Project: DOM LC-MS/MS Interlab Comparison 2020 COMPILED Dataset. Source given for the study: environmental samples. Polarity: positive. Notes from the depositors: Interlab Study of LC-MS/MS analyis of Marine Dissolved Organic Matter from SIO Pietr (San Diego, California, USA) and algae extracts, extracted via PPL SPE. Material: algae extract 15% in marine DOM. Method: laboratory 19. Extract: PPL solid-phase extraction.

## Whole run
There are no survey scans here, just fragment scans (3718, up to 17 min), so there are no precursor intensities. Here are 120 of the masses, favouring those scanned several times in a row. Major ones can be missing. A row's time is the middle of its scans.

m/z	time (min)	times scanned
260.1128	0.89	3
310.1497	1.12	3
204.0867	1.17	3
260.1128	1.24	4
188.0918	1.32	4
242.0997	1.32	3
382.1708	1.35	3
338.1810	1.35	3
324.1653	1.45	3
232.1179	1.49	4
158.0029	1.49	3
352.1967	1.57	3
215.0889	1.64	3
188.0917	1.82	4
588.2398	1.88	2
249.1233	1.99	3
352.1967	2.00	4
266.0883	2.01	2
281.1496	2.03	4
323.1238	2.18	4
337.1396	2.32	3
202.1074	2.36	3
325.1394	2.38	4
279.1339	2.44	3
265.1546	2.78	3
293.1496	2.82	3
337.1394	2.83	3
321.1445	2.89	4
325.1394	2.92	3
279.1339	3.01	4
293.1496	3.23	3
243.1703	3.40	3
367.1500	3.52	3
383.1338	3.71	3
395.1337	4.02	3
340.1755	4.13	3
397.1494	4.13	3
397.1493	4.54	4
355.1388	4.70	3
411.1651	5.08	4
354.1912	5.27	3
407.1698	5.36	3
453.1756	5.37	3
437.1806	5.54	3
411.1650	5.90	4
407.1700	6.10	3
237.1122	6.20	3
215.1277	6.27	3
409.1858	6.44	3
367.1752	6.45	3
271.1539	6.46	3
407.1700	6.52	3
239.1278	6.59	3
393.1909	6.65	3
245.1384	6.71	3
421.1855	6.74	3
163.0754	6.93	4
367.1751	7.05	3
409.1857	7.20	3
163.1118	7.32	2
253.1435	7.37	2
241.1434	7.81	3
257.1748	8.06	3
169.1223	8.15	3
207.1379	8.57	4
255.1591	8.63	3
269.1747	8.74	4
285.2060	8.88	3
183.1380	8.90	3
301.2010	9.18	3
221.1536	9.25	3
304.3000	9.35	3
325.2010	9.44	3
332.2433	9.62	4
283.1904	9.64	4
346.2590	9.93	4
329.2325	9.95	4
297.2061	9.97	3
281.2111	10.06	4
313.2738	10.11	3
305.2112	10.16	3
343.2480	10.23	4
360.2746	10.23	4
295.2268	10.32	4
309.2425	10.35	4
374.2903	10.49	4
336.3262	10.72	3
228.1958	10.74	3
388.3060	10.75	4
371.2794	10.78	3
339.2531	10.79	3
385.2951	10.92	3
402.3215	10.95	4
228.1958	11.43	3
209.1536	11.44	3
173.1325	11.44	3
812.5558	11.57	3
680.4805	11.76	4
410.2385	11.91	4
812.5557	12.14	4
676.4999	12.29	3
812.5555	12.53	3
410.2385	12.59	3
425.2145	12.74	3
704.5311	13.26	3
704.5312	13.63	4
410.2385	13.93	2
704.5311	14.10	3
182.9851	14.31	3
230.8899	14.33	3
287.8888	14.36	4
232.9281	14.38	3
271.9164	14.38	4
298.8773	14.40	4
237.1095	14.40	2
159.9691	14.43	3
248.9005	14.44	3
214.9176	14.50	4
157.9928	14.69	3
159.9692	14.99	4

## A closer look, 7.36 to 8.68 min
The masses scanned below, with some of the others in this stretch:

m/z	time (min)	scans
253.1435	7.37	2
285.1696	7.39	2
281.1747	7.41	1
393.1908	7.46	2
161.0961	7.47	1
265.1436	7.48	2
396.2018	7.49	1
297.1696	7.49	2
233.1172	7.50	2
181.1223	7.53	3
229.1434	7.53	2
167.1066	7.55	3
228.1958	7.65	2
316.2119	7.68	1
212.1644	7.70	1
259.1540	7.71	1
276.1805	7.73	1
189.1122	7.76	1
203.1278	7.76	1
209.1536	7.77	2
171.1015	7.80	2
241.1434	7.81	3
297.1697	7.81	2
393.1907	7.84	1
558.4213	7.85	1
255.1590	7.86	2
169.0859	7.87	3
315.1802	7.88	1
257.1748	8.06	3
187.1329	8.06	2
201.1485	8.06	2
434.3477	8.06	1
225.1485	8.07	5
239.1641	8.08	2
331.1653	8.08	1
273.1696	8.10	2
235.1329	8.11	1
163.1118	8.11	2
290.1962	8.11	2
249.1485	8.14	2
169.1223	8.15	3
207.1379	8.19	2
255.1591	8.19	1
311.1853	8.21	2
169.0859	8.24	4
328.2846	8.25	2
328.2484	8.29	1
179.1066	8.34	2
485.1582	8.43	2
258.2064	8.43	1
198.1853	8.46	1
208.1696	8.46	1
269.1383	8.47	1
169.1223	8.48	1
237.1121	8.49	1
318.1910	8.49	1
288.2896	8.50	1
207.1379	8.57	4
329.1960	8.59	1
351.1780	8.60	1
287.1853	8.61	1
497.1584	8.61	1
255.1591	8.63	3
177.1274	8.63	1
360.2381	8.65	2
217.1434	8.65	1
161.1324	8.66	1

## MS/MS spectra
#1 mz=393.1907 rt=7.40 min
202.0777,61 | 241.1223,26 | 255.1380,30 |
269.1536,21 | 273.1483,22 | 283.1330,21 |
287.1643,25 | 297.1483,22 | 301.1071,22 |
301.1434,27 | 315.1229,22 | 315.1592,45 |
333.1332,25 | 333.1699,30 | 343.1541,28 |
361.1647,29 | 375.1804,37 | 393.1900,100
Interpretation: Composition C21H29O7+; not identified further.
Annotated peaks: 241.1223: C16H17O2+; 255.1380: C17H19O2+; 269.1536: C18H21O2+; 273.1483: C17H21O3+; 283.1330: C18H19O3+; 287.1643: C18H23O3+; 297.1483: C19H21O3+; 301.1434: C18H21O4+; 315.1229: C18H19O5+; 315.1592: C19H23O4+; 333.1332: C18H21O6+; 333.1699: C19H25O5+; 343.1541: C20H23O5+; 361.1647: C20H25O6+; 375.1804: C21H27O6+; 393.1900: C21H29O7+ (precursor)

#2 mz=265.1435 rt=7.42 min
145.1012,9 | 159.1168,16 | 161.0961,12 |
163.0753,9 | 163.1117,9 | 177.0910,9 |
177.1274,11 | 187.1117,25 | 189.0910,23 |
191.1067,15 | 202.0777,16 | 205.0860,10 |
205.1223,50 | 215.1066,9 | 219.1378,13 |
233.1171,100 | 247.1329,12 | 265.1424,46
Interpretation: Composition C15H21O4+; not identified further.
Annotated peaks: 145.1012: C11H13+; 159.1168: C12H15+; 161.0961: C11H13O+; 163.0753: C10H11O2+; 163.1117: C11H15O+; 177.0910: C11H13O2+; 177.1274: C12H17O+; 187.1117: C13H15O+; 189.0910: C12H13O2+; 191.1067: C12H15O2+; 205.0860: C12H13O3+; 205.1223: C13H17O2+; 215.1066: C14H15O2+; 219.1378: C14H19O2+; 233.1171: C14H17O3+; 247.1329: C15H19O3+; 265.1424: C15H21O4+ (precursor)

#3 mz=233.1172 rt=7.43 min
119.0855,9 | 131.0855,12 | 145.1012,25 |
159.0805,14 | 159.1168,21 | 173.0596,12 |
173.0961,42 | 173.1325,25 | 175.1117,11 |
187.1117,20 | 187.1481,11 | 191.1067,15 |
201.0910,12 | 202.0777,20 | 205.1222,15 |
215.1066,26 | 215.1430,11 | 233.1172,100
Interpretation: Composition C14H17O3+; not identified further.
Annotated peaks: 119.0855: C9H11+; 131.0855: C10H11+; 145.1012: C11H13+; 159.0805: C11H11O+; 159.1168: C12H15+; 173.0596: C11H9O2+; 173.0961: C12H13O+; 175.1117: C12H15O+; 187.1117: C13H15O+; 191.1067: C12H15O2+; 201.0910: C13H13O2+; 205.1222: C13H17O2+; 215.1066: C14H15O2+; 233.1172: C14H17O3+ (precursor)

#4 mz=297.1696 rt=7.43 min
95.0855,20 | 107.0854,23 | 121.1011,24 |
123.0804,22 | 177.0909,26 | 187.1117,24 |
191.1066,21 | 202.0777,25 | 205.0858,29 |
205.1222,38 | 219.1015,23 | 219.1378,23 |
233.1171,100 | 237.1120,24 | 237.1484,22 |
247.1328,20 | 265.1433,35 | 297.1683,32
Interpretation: Likely formula C16H24O5 ([M+H]+, ion C16H25O5+).
Annotated peaks: 95.0855: C7H11+; 107.0854: C8H11+; 177.0909: C11H13O2+; 187.1117: C13H15O+; 191.1066: C12H15O2+; 205.1222: C13H17O2+; 219.1015: C13H15O3+; 219.1378: C14H19O2+; 233.1171: C14H17O3+; 237.1120: C13H17O4+; 237.1484: C14H21O3+; 247.1328: C15H19O3+; 265.1433: C15H21O4+; 297.1683: C16H25O5+ (precursor)

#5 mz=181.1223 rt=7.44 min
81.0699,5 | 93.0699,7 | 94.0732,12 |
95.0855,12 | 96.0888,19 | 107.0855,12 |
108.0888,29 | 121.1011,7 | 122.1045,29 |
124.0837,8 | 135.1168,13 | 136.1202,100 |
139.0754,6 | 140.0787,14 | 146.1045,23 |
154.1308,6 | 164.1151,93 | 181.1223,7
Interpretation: Likely formula C11H16O2 ([M+H]+, ion C11H17O2+). Much of the strong signal is not assigned to this ion.

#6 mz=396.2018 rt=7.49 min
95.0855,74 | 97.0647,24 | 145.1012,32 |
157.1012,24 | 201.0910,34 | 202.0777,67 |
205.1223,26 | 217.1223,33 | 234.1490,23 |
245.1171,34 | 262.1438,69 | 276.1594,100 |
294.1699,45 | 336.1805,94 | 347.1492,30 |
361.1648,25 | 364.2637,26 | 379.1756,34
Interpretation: Composition C20H30NO7+; not identified further. Class: Carboxylic acids and derivatives.
Annotated peaks: 95.0855: C7H11+; 97.0647: C6H9O+; 145.1012: C11H13+; 157.1012: C12H13+; 201.0910: C13H13O2+; 205.1223: C13H17O2+; 217.1223: C14H17O2+; 234.1490: C14H20NO2+; 245.1171: C15H17O3+; 262.1438: C15H20NO3+; 276.1594: C16H22NO3+; 294.1699: C16H24NO4+; 336.1805: C18H26NO5+; 347.1492: C19H23O6+; 361.1648: C20H25O6+; 379.1756: C20H27O7+

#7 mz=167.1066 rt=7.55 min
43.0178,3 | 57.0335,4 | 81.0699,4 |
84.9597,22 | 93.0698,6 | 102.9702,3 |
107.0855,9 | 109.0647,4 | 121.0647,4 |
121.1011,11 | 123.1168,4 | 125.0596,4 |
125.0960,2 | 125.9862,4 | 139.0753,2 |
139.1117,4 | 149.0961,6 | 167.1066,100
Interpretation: Composition C10H15O2+; not identified further.
Annotated peaks: 43.0178: C2H3O+; 57.0335: C3H5O+; 81.0699: C6H9+; 93.0698: C7H9+; 107.0855: C8H11+; 109.0647: C7H9O+; 121.0647: C8H9O+; 123.1168: C9H15+; 125.0596: C7H9O2+; 125.0960: C8H13O+; 139.0753: C8H11O2+; 139.1117: C9H15O+; 149.0961: C10H13O+; 167.1066: C10H15O2+ (precursor)

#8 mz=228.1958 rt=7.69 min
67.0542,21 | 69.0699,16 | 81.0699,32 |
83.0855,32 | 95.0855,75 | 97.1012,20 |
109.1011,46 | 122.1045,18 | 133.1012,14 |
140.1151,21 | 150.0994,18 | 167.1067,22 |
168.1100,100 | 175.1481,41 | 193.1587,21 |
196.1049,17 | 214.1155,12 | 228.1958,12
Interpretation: Precursor loses H2O + NH3 to 193.1587. By mass alone: 109.1011 C8H13+, 97.1012 C7H13+, 95.0855 C7H11+, 83.0855 C6H11+, 81.0699 C6H9+, 69.0699 C5H9+, 67.0542 C5H7+.

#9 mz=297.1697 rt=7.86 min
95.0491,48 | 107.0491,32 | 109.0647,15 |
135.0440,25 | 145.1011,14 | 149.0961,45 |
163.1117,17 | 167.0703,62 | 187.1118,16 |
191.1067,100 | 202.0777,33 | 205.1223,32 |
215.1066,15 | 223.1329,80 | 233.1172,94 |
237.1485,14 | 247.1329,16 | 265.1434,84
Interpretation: Likely formula C16H24O5 ([M+H]+, ion C16H25O5+).
Annotated peaks: 95.0491: C6H7O+; 107.0491: C7H7O+; 109.0647: C7H9O+; 135.0440: C8H7O2+; 145.1011: C11H13+; 149.0961: C10H13O+; 163.1117: C11H15O+; 167.0703: C9H11O3+; 187.1118: C13H15O+; 191.1067: C12H15O2+; 205.1223: C13H17O2+; 215.1066: C14H15O2+; 223.1329: C13H19O3+; 233.1172: C14H17O3+; 237.1485: C14H21O3+; 247.1329: C15H19O3+; 265.1434: C15H21O4+

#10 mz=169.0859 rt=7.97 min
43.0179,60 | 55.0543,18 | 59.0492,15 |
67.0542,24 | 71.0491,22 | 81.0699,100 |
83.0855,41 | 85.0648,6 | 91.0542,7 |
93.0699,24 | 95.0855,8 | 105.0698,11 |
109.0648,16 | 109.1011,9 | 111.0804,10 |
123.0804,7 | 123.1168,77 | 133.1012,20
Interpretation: Likely formula C9H12O3 ([M+H]+, ion C9H13O3+).
Annotated peaks: 43.0179: C2H3O+; 55.0543: C4H7+; 59.0492: C3H7O+; 67.0542: C5H7+; 71.0491: C4H7O+; 81.0699: C6H9+; 83.0855: C6H11+; 85.0648: C5H9O+; 91.0542: C7H7+; 93.0699: C7H9+; 95.0855: C7H11+; 105.0698: C8H9+; 109.0648: C7H9O+; 111.0804: C7H11O+

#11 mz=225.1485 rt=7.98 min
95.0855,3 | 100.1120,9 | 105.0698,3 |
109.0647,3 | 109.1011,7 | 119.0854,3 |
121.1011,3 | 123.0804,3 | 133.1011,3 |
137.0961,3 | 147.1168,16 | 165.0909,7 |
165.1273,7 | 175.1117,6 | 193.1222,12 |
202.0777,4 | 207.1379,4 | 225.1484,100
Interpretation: Likely formula C13H20O3 ([M+H]+, ion C13H21O3+).
Annotated peaks: 95.0855: C7H11+; 105.0698: C8H9+; 109.0647: C7H9O+; 109.1011: C8H13+; 119.0854: C9H11+; 133.1011: C10H13+; 137.0961: C9H13O+; 147.1168: C11H15+; 165.0909: C10H13O2+; 165.1273: C11H17O+; 175.1117: C12H15O+; 193.1222: C12H17O2+; 207.1379: C13H19O2+; 225.1484: C13H21O3+ (precursor)

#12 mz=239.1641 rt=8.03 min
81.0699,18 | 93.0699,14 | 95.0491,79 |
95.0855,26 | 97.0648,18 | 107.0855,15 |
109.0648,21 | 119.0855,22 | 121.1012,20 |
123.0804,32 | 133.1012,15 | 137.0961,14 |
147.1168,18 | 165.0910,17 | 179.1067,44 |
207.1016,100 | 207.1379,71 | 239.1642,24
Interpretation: Likely formula C14H22O3 ([M+H]+, ion C14H23O3+).
Annotated peaks: 81.0699: C6H9+; 93.0699: C7H9+; 95.0491: C6H7O+; 95.0855: C7H11+; 97.0648: C6H9O+; 107.0855: C8H11+; 109.0648: C7H9O+; 119.0855: C9H11+; 133.1012: C10H13+; 137.0961: C9H13O+; 147.1168: C11H15+; 165.0910: C10H13O2+; 179.1067: C11H15O2+; 207.1379: C13H19O2+; 239.1642: C14H23O3+ (precursor)

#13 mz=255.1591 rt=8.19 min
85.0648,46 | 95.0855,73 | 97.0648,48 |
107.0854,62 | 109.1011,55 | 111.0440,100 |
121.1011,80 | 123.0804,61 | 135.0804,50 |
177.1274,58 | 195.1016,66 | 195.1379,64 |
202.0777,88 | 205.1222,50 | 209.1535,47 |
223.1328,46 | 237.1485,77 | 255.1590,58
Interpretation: Likely formula C14H22O4 ([M+H]+, ion C14H23O4+).
Annotated peaks: 85.0648: C5H9O+; 95.0855: C7H11+; 97.0648: C6H9O+; 107.0854: C8H11+; 109.1011: C8H13+; 111.0440: C6H7O2+; 135.0804: C9H11O+; 177.1274: C12H17O+; 195.1016: C11H15O3+; 195.1379: C12H19O2+; 205.1222: C13H17O2+; 209.1535: C13H21O2+; 223.1328: C13H19O3+; 237.1485: C14H21O3+; 255.1590: C14H23O4+ (precursor)

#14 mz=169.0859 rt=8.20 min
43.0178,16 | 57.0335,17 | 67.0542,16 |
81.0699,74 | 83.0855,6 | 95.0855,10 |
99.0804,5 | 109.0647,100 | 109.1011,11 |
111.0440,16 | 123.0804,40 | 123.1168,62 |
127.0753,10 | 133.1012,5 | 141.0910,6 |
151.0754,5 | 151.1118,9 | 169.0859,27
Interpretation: Likely formula C9H12O3 ([M+H]+, ion C9H13O3+).
Annotated peaks: 43.0178: C2H3O+; 57.0335: C3H5O+; 67.0542: C5H7+; 81.0699: C6H9+; 83.0855: C6H11+; 95.0855: C7H11+; 99.0804: C6H11O+; 109.0647: C7H9O+; 111.0440: C6H7O2+; 127.0753: C7H11O2+; 141.0910: C8H13O2+; 151.0754: C9H11O2+; 169.0859: C9H13O3+ (precursor)

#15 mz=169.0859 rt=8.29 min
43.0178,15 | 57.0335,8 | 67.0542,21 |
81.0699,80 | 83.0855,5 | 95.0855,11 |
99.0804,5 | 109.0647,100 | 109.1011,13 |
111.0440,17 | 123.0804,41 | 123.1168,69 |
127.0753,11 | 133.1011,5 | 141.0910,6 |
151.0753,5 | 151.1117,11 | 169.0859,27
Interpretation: Likely formula C9H12O3 ([M+H]+, ion C9H13O3+).
Annotated peaks: 43.0178: C2H3O+; 57.0335: C3H5O+; 67.0542: C5H7+; 81.0699: C6H9+; 83.0855: C6H11+; 95.0855: C7H11+; 99.0804: C6H11O+; 109.0647: C7H9O+; 111.0440: C6H7O2+; 127.0753: C7H11O2+; 141.0910: C8H13O2+; 151.0753: C9H11O2+; 169.0859: C9H13O3+ (precursor)

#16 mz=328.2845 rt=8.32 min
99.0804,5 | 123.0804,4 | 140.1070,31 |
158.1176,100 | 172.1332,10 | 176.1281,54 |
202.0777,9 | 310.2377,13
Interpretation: Likely formula C19H37NO3 ([M+H]+, ion C19H38NO3+).
Annotated peaks: 99.0804: C6H11O+; 140.1070: C8H14NO+; 158.1176: C8H16NO2+; 172.1332: C9H18NO2+; 176.1281: C8H18NO3+

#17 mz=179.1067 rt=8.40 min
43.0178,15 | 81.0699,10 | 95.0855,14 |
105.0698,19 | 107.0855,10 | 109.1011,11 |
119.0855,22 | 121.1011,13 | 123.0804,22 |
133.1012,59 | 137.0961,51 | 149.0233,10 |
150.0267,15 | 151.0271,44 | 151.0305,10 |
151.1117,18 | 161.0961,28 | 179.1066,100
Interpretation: Likely formula C11H14O2 ([M+H]+, ion C11H15O2+). Class: Organooxygen compounds.
Annotated peaks: 43.0178: C2H3O+; 81.0699: C6H9+; 95.0855: C7H11+; 105.0698: C8H9+; 107.0855: C8H11+; 109.1011: C8H13+; 119.0855: C9H11+; 133.1012: C10H13+; 137.0961: C9H13O+; 151.1117: C10H15O+; 161.0961: C11H13O+; 179.1066: C11H15O2+ (precursor)
Ranked candidates for C11H14O2 [M+H]+: 3-acetyl-2,4,4-trimethylcyclohexa-2,5-dien-1-one, CC(=O)C1=C(C)C(=O)C=CC1(C)C: 0.16; 2,6-dimethyl-6-(2-oxopropyl)cyclohexa-2,4-dien-1-one, CC(=O)CC1(C)C=CC=C(C)C1=O: 0.10; 5-acetyl-4,6,6-trimethylcyclohexa-2,4-dien-1-one, CC(=O)C1=C(C)C=CC(=O)C1(C)C: 0.07; other: 0.67

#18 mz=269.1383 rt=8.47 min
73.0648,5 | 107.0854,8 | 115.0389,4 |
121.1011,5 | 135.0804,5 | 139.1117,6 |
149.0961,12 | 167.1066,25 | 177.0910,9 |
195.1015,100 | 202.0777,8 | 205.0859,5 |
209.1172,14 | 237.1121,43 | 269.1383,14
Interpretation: Likely formula C14H20O5 ([M+H]+, ion C14H21O5+).
Annotated peaks: 73.0648: C4H9O+; 107.0854: C8H11+; 115.0389: C5H7O3+; 135.0804: C9H11O+; 139.1117: C9H15O+; 149.0961: C10H13O+; 167.1066: C10H15O2+; 177.0910: C11H13O2+; 195.1015: C11H15O3+; 205.0859: C12H13O3+; 209.1172: C12H17O3+; 237.1121: C13H17O4+; 269.1383: C14H21O5+ (precursor)

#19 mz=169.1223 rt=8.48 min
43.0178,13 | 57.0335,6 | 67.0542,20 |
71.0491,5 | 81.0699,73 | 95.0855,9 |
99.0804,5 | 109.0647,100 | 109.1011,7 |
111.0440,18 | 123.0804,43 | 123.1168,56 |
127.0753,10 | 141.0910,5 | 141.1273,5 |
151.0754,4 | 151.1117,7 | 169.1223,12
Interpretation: Composition C10H17O2+; not identified further.
Annotated peaks: 43.0178: C2H3O+; 57.0335: C3H5O+; 67.0542: C5H7+; 71.0491: C4H7O+; 81.0699: C6H9+; 95.0855: C7H11+; 99.0804: C6H11O+; 109.0647: C7H9O+; 109.1011: C8H13+; 111.0440: C6H7O2+; 123.1168: C9H15+; 127.0753: C7H11O2+; 141.0910: C8H13O2+; 141.1273: C9H17O+; 151.1117: C10H15O+; 169.1223: C10H17O2+ (precursor)

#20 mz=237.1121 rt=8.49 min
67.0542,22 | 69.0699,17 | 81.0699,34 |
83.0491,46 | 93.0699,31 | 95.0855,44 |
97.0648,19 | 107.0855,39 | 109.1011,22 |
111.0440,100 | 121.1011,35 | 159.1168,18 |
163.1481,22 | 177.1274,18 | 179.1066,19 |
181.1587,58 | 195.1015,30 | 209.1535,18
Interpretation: Composition C13H17O4+; not identified further.
Annotated peaks: 67.0542: C5H7+; 69.0699: C5H9+; 81.0699: C6H9+; 83.0491: C5H7O+; 93.0699: C7H9+; 95.0855: C7H11+; 97.0648: C6H9O+; 107.0855: C8H11+; 109.1011: C8H13+; 111.0440: C6H7O2+; 159.1168: C12H15+; 179.1066: C11H15O2+; 195.1015: C11H15O3+

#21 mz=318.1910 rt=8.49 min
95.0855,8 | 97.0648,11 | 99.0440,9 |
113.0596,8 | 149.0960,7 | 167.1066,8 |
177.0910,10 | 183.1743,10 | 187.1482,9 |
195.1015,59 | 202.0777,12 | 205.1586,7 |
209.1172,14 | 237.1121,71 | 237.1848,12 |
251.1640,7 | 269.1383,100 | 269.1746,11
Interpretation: Likely formula C15H24O6 ([M+NH4]+, ion C15H28NO6+).
Annotated peaks: 95.0855: C7H11+; 97.0648: C6H9O+; 99.0440: C5H7O2+; 113.0596: C6H9O2+; 149.0960: C10H13O+; 167.1066: C10H15O2+; 183.1743: C12H23O+; 187.1482: C14H19+; 205.1586: C14H21O+; 209.1172: C12H17O3+; 237.1121: C13H17O4+; 269.1383: C14H21O5+

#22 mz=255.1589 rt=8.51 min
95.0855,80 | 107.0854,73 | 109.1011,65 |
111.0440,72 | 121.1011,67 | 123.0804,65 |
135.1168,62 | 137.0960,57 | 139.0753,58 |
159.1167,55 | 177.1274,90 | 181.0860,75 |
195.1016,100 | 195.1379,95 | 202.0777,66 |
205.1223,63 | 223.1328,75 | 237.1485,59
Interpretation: Composition C14H23O4+; not identified further.
Annotated peaks: 95.0855: C7H11+; 107.0854: C8H11+; 109.1011: C8H13+; 111.0440: C6H7O2+; 135.1168: C10H15+; 137.0960: C9H13O+; 139.0753: C8H11O2+; 159.1167: C12H15+; 177.1274: C12H17O+; 181.0860: C10H13O3+; 195.1016: C11H15O3+; 195.1379: C12H19O2+; 205.1223: C13H17O2+; 223.1328: C13H19O3+; 237.1485: C14H21O3+

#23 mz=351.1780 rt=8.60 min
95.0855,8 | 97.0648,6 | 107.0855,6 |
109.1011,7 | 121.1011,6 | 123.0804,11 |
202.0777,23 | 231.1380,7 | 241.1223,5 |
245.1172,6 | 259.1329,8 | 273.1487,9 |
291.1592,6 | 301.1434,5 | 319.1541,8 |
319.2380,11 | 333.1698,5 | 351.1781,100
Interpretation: Likely formula C17H28O6 ([M+Na]+, ion C17H28NaO6+). Another ion of the same compound would help confirm this.
Annotated peaks: 95.0855: C7H11+; 97.0648: C6H9O+; 107.0855: C8H11+; 109.1011: C8H13+; 231.1380: C15H19O2+; 241.1223: C16H17O2+; 245.1172: C15H17O3+; 259.1329: C16H19O3+; 273.1487: C17H21O3+; 291.1592: C17H23O4+; 351.1781: C17H28NaO6+ (precursor)

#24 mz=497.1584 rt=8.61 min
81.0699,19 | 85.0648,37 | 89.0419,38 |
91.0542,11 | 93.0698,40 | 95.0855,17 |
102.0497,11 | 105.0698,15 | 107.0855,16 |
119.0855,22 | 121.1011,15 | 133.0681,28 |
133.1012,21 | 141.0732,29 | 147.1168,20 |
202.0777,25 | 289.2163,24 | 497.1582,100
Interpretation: By mass alone: 147.1168 C11H15+, 133.1012 C10H13+, 119.0855 C9H11+, 107.0855 C8H11+, 105.0698 C8H9+, 95.0855 C7H11+, 93.0698 C7H9+, 91.0542 C7H7+, 85.0648 C5H9O+, 81.0699 C6H9+. Often a marker: 91.0542 (benzyl or tropylium); isomers are possible. Candidate ion formulas, none certain: C22H29N2O9S+, score 0.33.

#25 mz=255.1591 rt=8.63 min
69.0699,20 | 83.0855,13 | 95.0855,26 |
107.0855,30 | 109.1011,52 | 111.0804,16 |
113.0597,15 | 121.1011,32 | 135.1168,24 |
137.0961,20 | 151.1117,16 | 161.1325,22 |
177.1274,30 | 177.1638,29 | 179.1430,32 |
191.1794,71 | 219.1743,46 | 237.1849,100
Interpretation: Likely formula C14H22O4 ([M+H]+, ion C14H23O4+).
Annotated peaks: 69.0699: C5H9+; 83.0855: C6H11+; 95.0855: C7H11+; 107.0855: C8H11+; 109.1011: C8H13+; 111.0804: C7H11O+; 113.0597: C6H9O2+; 135.1168: C10H15+; 137.0961: C9H13O+; 151.1117: C10H15O+; 161.1325: C12H17+; 177.1274: C12H17O+; 177.1638: C13H21+; 179.1430: C12H19O+

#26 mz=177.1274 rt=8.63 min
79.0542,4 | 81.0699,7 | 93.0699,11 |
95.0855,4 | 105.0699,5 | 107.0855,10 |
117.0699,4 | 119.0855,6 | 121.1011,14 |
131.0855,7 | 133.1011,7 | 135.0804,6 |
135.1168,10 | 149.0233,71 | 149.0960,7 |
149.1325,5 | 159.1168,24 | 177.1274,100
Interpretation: Composition C12H17O+; not identified further.
Annotated peaks: 79.0542: C6H7+; 81.0699: C6H9+; 93.0699: C7H9+; 95.0855: C7H11+; 105.0699: C8H9+; 107.0855: C8H11+; 117.0699: C9H9+; 119.0855: C9H11+; 131.0855: C10H11+; 133.1011: C10H13+; 135.0804: C9H11O+; 135.1168: C10H15+; 149.0960: C10H13O+; 149.1325: C11H17+; 159.1168: C12H15+; 177.1274: C12H17O+ (precursor)

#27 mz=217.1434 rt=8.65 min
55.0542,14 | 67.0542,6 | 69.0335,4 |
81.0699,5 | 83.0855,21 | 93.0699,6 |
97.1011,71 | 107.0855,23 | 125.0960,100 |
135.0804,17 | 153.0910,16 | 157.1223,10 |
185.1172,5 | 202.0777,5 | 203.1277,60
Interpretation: [M+H]+ of C11H20O4, probably Dimethyl azelate, COC(=O)CCCCCCCC(=O)OC. Class: Fatty Acyls.
Annotated peaks: 55.0542: C4H7+; 67.0542: C5H7+; 69.0335: C4H5O+; 81.0699: C6H9+; 83.0855: C6H11+; 93.0699: C7H9+; 97.1011: C7H13+; 107.0855: C8H11+; 125.0960: C8H13O+; 135.0804: C9H11O+; 153.0910: C9H13O2+; 157.1223: C9H17O2+ (*CCCCCCCC(=O)OC); 185.1172: C10H17O3+; 203.1277: C10H19O4+
Ranked candidates for C11H20O4 [M+H]+: Dimethyl azelate, COC(=O)CCCCCCCC(=O)OC: 0.71; 10-Methoxy-10-oxodecanoic acid, COC(=O)CCCCCCCCC(=O)O: 0.04; other: 0.25

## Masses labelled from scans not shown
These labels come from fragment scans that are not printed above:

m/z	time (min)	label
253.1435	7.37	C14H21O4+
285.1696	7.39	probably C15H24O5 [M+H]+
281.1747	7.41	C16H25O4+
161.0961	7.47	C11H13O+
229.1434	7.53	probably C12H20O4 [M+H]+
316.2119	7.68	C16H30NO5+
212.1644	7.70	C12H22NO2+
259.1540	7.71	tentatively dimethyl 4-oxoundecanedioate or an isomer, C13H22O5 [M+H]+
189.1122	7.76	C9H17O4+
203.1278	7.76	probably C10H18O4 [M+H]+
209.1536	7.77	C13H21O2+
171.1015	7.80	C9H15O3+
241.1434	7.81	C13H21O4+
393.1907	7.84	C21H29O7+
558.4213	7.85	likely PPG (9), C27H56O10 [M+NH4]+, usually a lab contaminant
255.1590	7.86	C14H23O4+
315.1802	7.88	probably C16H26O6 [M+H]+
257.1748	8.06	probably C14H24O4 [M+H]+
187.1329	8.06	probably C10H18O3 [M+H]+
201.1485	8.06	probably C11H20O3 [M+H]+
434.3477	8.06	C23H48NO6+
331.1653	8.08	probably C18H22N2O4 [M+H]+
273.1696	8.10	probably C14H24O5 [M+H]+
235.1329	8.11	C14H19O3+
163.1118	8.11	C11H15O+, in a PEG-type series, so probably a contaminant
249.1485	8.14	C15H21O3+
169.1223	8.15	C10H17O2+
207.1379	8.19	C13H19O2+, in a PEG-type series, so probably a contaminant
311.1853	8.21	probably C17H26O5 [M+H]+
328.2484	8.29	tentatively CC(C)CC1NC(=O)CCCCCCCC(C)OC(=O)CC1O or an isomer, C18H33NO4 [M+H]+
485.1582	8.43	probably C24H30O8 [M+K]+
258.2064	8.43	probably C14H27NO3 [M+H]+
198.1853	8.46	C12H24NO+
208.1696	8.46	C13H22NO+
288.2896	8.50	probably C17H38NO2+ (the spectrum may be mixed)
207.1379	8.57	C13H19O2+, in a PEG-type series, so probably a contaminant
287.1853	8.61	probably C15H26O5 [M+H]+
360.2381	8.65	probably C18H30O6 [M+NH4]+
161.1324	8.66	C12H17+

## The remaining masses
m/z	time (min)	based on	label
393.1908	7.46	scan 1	C21H29O7+
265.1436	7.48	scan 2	C15H21O4+
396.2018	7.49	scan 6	C20H30NO7+
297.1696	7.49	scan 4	probably C16H24O5 [M+H]+
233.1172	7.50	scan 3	C14H17O3+
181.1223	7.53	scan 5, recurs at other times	probably C11H16O2 [M+H]+ (the spectrum may be mixed) (perhaps background, or a peak's tail)
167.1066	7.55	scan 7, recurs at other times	C10H15O2+ (perhaps background, or a peak's tail)
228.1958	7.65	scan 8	unknown
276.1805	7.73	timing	probably [M+NH4]+ of the molecule that gives 259.1540 (tentatively dimethyl 4-oxoundecanedioate or an isomer)
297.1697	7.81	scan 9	probably C16H24O5 [M+H]+
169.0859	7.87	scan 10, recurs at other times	probably C9H12O3 [M+H]+ (perhaps background, or a peak's tail)
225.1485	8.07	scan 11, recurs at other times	probably C13H20O3 [M+H]+ (perhaps background, or a peak's tail)
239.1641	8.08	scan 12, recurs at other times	probably C14H22O3 [M+H]+ (perhaps background, or a peak's tail)
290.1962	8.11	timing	probably [M+NH4]+ of the molecule that gives 273.1696 (C14H24O5)
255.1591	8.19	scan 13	probably C14H22O4 [M+H]+
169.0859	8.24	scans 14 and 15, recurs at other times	probably C9H12O3 [M+H]+ (perhaps background, or a peak's tail)
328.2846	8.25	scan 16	probably C19H37NO3 [M+H]+
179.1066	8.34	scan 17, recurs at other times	probably C11H14O2 [M+H]+ (perhaps background, or a peak's tail)
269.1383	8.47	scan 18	probably C14H20O5 [M+H]+
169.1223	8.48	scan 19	C10H17O2+
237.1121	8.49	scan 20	C13H17O4+
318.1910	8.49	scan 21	probably C15H24O6 [M+NH4]+
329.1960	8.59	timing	probably [M+H]+ of the molecule that gives 351.1780 (C17H28O6)
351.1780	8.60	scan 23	probably C17H28O6 [M+Na]+
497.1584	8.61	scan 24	unknown
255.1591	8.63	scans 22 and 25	probably C14H22O4 [M+H]+
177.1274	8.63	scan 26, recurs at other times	C12H17O+ (perhaps background, or a peak's tail)
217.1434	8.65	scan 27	likely Dimethyl azelate, C11H20O4 [M+H]+

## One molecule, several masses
- At 7.71 min, 2 masses probably come from one molecule, tentatively dimethyl 4-oxoundecanedioate or an isomer (C13H22O5): 259.1540 [M+H]+ and 276.1805 [M+NH4]+.
- At 8.10 min, 2 masses probably come from one molecule, C14H24O5: 273.1696 [M+H]+ and 290.1962 [M+NH4]+.
- At 8.60 min, 2 masses probably come from one molecule, C17H28O6: 351.1780 [M+Na]+ and 329.1960 [M+H]+.